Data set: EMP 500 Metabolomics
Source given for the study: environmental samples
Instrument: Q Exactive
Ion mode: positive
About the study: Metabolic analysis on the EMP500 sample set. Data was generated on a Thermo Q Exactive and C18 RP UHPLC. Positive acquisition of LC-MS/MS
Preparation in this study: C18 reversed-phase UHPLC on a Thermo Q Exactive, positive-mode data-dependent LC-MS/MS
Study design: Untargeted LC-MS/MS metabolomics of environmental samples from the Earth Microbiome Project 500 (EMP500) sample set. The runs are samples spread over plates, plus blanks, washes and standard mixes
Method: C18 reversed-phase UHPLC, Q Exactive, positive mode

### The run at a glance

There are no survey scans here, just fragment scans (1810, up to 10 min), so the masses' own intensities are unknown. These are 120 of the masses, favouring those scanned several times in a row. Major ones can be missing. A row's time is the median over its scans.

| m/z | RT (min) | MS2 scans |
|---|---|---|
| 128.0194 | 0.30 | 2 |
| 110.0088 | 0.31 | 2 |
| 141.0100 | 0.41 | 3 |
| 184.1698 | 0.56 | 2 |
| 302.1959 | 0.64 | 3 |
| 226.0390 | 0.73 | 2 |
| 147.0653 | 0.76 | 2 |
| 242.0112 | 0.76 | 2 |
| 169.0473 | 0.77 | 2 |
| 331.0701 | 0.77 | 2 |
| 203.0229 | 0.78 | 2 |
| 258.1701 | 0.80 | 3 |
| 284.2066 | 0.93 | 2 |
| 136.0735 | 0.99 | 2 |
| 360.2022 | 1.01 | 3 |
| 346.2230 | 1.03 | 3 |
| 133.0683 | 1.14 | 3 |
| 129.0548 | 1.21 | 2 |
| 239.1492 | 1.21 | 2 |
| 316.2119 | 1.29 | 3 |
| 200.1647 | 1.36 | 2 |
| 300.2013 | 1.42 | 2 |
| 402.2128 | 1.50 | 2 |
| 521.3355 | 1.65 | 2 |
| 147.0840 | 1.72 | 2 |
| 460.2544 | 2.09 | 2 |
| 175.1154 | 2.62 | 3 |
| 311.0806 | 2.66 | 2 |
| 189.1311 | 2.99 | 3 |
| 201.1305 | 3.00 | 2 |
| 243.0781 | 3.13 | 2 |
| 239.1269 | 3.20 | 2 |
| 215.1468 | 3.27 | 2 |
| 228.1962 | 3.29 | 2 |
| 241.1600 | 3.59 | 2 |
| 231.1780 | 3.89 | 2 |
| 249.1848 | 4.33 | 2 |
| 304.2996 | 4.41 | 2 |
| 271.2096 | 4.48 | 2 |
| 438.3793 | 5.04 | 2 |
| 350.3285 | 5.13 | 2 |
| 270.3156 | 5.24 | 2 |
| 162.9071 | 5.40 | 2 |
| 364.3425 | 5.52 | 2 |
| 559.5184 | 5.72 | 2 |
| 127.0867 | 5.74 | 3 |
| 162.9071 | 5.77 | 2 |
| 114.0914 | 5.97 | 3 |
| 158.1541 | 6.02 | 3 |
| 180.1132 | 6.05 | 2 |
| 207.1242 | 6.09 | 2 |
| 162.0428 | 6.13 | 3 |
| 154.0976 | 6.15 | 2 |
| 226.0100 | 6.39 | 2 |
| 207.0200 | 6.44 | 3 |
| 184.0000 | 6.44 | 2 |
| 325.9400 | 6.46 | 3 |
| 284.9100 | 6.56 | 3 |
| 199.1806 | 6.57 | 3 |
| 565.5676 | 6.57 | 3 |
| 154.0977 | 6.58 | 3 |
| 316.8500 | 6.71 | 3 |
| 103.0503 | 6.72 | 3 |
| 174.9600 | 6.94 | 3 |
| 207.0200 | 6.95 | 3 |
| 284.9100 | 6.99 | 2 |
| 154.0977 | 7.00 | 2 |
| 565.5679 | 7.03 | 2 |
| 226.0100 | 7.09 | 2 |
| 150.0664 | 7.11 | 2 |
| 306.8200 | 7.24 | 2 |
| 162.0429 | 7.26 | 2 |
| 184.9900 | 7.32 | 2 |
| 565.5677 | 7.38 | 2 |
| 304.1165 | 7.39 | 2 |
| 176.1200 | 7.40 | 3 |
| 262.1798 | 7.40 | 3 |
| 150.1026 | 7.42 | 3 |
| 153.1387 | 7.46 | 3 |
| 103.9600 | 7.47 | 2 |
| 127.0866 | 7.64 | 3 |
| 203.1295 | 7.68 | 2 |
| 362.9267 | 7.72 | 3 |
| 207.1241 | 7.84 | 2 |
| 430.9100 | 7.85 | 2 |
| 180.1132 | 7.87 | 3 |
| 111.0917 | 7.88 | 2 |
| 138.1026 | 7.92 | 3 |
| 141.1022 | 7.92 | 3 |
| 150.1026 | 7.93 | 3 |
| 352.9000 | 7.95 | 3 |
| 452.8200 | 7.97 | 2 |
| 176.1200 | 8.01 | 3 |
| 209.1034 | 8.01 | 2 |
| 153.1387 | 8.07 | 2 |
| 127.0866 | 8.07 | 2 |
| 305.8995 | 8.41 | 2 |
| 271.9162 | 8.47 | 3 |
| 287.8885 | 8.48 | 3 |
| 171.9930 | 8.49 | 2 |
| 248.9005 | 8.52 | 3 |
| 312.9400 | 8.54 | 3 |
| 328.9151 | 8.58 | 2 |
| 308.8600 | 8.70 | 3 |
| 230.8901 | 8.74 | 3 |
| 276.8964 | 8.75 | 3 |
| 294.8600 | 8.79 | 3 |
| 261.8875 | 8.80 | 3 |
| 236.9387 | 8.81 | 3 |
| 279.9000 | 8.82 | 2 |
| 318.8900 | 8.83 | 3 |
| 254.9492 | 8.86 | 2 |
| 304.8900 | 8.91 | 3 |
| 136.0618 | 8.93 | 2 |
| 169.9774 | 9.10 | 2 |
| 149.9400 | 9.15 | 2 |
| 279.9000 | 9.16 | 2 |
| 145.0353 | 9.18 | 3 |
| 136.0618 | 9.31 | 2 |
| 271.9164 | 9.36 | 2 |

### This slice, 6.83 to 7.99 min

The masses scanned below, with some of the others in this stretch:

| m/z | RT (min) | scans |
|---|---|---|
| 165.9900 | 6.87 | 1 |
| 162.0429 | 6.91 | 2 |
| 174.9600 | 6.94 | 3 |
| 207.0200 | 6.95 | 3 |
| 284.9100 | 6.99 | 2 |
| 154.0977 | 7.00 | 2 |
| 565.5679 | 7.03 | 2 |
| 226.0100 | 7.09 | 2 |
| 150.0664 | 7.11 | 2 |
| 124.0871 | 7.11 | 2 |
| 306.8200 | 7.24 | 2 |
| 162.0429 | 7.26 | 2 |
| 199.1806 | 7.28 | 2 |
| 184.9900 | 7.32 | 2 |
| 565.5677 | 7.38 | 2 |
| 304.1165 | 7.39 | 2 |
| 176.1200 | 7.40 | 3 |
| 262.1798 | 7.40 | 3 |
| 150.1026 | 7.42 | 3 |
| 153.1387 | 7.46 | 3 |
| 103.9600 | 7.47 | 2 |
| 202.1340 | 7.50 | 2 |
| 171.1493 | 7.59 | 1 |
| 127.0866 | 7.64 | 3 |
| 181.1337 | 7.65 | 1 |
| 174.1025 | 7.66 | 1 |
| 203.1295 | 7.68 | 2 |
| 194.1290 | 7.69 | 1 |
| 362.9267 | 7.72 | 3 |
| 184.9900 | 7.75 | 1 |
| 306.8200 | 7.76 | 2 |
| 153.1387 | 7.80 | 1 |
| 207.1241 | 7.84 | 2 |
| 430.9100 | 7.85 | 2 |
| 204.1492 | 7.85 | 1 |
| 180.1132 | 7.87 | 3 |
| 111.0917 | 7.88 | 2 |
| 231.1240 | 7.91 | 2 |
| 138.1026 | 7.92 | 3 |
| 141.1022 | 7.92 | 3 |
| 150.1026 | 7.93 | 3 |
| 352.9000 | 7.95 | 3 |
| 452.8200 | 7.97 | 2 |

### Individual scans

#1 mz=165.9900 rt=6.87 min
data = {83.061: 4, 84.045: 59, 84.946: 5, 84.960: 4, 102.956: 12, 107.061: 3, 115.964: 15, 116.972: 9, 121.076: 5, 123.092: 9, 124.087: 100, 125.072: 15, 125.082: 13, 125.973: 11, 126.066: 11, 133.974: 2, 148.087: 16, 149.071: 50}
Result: No annotation.

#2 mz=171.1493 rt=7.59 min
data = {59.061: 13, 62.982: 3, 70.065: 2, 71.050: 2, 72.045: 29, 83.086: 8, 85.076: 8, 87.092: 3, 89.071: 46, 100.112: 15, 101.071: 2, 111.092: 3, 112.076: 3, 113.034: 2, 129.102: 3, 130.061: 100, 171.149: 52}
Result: Likely formula C9H18N2O ([M+H]+, ion C9H19N2O+).
Annotated peaks:
  59.061: C2H7N2+ loss of C7H12O
  72.045: C3H6NO+ loss of C6H13N
  83.086: C6H11+ loss of C3H8N2O
  85.076: C4H9N2+ loss of C5H10O
  89.071: C3H9N2O+ loss of C6H10
  100.112: C6H14N+ loss of C3H5NO
  171.149: C9H19N2O+ (precursor)
Possible structures for C9H18N2O [M+H]+ (probability):
  3-amino-N-cyclohexylpropanamide, NCCC(=O)NC1CCCCC1: 0.21
  3-amino-N-(1-methylcyclopentyl)propanamide, CC1(NC(=O)CCN)CCCC1: 0.05
  2-amino-N-cyclohexylpropanamide, CC(N)C(=O)NC1CCCCC1: 0.03
  3-Cyclohexyl-1,1-dimethylurea, CN(C)C(=O)NC1CCCCC1: 0.03
  something else: 0.68

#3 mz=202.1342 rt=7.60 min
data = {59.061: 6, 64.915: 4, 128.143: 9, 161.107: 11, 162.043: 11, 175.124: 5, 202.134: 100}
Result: Tentative composition C12H16N3+. A better scan would help confirm this.

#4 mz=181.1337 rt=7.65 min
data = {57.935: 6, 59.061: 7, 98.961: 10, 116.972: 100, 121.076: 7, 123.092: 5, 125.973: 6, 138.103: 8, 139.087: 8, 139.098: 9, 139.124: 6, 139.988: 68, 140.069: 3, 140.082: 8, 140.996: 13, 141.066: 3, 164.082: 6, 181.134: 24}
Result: Small ions: 139.124 C8H15N2+, 139.098 C6H11N4+, 121.076 C7H9N2+, 59.061 C2H7N2+.

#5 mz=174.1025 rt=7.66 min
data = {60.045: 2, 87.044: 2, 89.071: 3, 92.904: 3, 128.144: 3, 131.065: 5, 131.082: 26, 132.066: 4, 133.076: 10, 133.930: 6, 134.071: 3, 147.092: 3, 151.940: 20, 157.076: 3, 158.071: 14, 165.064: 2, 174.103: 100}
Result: Losses from the precursor: NH3 to 157.076. Small ions: 158.071 C9H8N3+, 157.076 C10H9N2+, 147.092 C9H11N2+, 134.071 C7H8N3+, 133.076 C8H9N2+.

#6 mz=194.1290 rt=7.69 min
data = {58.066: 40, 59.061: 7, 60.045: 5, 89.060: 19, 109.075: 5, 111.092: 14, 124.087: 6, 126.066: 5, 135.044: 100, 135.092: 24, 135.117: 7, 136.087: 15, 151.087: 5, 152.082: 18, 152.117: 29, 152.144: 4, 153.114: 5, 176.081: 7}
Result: Tentative composition C10H16N3O+. Another ion of the same compound would help confirm this.

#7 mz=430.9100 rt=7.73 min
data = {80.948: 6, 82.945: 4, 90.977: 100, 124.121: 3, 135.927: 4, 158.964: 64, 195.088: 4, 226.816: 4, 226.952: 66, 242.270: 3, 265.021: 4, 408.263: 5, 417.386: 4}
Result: Reads as salt cluster ion.

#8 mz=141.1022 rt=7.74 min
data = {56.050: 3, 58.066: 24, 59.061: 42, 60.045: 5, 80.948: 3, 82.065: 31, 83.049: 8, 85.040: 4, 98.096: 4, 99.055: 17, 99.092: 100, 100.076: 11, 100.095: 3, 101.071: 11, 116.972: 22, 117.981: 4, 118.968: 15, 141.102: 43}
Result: Likely formula C7H12N2O ([M+H]+, ion C7H13N2O+).
Annotated peaks:
  58.066: C3H8N+ loss of C4H5NO
  59.061: C2H7N2+ loss of C5H6O
  60.045: C2H6NO+ loss of C5H7N
  82.065: C5H8N+ loss of C2H5NO
  83.049: C5H7O+ loss of C2H6N2
  98.096: C6H12N+ loss of HNCO
  99.055: C4H7N2O+ loss of C3H6
  99.092: C5H11N2+ loss of C2H2O
  100.076: C5H10NO+ loss of C2H3N
  101.071: C4H9N2O+ loss of C3H4
  141.102: C7H13N2O+ (precursor)

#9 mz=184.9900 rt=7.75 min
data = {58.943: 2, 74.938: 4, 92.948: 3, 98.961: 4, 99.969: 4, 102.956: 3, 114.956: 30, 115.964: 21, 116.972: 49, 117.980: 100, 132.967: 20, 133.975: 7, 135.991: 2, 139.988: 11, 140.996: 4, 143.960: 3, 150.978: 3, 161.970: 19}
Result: Reads as inorganic or metal-containing ion.

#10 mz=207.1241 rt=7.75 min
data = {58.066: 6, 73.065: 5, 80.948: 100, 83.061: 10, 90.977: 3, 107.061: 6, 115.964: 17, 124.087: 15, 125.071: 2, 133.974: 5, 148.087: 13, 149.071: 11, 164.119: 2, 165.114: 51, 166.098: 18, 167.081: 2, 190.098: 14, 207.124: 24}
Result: Composition C10H15N4O+; not identified further.
Annotated peaks:
  58.066: C3H8N+ loss of C7H7N3O
  73.065: C4H9O+ loss of C6H6N4
  83.061: C4H7N2+ loss of C6H8N2O
  107.061: C6H7N2+ loss of C4H8N2O
  124.087: C6H10N3+ loss of C4H5NO
  148.087: C8H10N3+ loss of C2H5NO
  149.071: C8H9N2O+ loss of C2H6N2
  165.114: C8H13N4+ loss of C2H2O
  166.098: C8H12N3O+ loss of C2H3N
  190.098: C10H12N3O+ loss of NH3
  207.124: C10H15N4O+ (precursor)

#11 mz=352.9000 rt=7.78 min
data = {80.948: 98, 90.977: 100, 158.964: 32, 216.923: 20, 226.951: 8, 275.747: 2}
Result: Reads as inorganic or metal-containing ion.

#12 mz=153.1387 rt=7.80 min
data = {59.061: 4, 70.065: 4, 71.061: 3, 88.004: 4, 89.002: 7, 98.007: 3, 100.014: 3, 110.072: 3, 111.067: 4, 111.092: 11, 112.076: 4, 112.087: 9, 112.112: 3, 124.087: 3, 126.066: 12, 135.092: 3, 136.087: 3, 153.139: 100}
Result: Tentative composition C9H17N2+.

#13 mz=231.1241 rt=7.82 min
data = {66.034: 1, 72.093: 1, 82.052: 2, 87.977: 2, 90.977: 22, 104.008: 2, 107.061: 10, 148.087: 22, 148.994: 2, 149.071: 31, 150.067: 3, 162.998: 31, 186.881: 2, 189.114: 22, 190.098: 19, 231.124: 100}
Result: Composition C12H15N4O+; not identified further. A better scan would help confirm this.
Annotated peaks:
  66.034: C4H4N+ loss of C8H11N3O
  107.061: C6H7N2+ loss of C6H8N2O
  148.087: C8H10N3+ loss of C4H5NO
  149.071: C8H9N2O+ loss of C4H6N2
  150.067: C7H8N3O+ loss of C5H7N
  189.114: C10H13N4+ loss of C2H2O
  190.098: C10H12N3O+ loss of C2H3N
  231.124: C12H15N4O+ (precursor)

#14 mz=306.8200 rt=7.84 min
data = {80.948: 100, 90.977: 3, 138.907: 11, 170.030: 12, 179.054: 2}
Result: Reads as inorganic or metal-containing ion.

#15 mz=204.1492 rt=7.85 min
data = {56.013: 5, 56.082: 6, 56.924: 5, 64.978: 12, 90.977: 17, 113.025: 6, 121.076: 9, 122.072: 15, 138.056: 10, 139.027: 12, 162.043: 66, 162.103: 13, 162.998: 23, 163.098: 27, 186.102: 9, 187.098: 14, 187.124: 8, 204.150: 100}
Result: Losses from the precursor: NH3 to 187.124, C3H6 to 162.103. Small ions: 121.076 C7H9N2+.

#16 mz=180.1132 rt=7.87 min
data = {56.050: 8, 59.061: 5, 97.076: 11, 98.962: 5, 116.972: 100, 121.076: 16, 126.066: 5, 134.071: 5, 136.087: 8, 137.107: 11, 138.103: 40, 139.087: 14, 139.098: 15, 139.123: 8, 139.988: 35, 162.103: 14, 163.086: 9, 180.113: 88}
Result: Likely formula C9H13N3O ([M+H]+, ion C9H14N3O+).

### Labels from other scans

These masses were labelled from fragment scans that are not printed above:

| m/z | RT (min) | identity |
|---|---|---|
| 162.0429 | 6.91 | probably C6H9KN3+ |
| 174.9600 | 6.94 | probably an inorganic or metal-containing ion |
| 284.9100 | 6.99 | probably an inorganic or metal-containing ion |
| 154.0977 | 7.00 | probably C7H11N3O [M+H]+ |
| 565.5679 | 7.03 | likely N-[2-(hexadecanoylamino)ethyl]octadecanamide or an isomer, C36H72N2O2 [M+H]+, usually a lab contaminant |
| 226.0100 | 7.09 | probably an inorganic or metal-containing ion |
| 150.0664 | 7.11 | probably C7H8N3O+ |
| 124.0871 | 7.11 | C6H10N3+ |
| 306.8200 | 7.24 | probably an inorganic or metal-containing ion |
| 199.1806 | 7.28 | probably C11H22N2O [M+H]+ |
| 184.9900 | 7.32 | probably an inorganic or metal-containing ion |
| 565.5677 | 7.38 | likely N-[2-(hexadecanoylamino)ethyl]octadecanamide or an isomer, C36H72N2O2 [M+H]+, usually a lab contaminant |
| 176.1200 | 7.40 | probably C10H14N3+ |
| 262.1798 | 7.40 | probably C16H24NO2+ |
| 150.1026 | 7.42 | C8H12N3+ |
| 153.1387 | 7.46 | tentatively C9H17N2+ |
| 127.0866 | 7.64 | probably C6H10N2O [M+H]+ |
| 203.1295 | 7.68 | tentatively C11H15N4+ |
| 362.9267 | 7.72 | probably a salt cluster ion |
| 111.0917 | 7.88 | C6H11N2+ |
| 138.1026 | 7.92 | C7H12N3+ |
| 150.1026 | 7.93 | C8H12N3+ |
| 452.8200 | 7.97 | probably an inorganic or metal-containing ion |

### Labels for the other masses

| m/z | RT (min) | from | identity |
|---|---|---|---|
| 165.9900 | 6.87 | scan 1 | unlabelled |
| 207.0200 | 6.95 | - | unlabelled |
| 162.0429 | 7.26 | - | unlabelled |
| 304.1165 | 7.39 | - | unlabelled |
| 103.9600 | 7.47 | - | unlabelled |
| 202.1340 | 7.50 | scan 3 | tentatively C12H16N3+ |
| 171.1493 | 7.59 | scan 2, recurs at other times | probably C9H18N2O [M+H]+ (perhaps background, or a peak's tail) |
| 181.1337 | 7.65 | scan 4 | unlabelled |
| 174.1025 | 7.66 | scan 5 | unlabelled |
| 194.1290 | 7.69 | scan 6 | tentatively C10H16N3O+ |
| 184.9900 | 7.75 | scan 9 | probably an inorganic or metal-containing ion |
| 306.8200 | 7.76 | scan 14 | probably an inorganic or metal-containing ion |
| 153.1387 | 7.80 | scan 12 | tentatively C9H17N2+ |
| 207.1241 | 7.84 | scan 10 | C10H15N4O+ |
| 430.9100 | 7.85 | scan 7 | probably a salt cluster ion |
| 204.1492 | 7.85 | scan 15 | unlabelled |
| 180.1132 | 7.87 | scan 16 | probably C9H13N3O [M+H]+ |
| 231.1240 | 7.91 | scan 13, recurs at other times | probably C12H15N4O+ (perhaps background, or a peak's tail) |
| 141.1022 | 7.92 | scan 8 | probably C7H12N2O [M+H]+ |
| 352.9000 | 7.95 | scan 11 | probably an inorganic or metal-containing ion |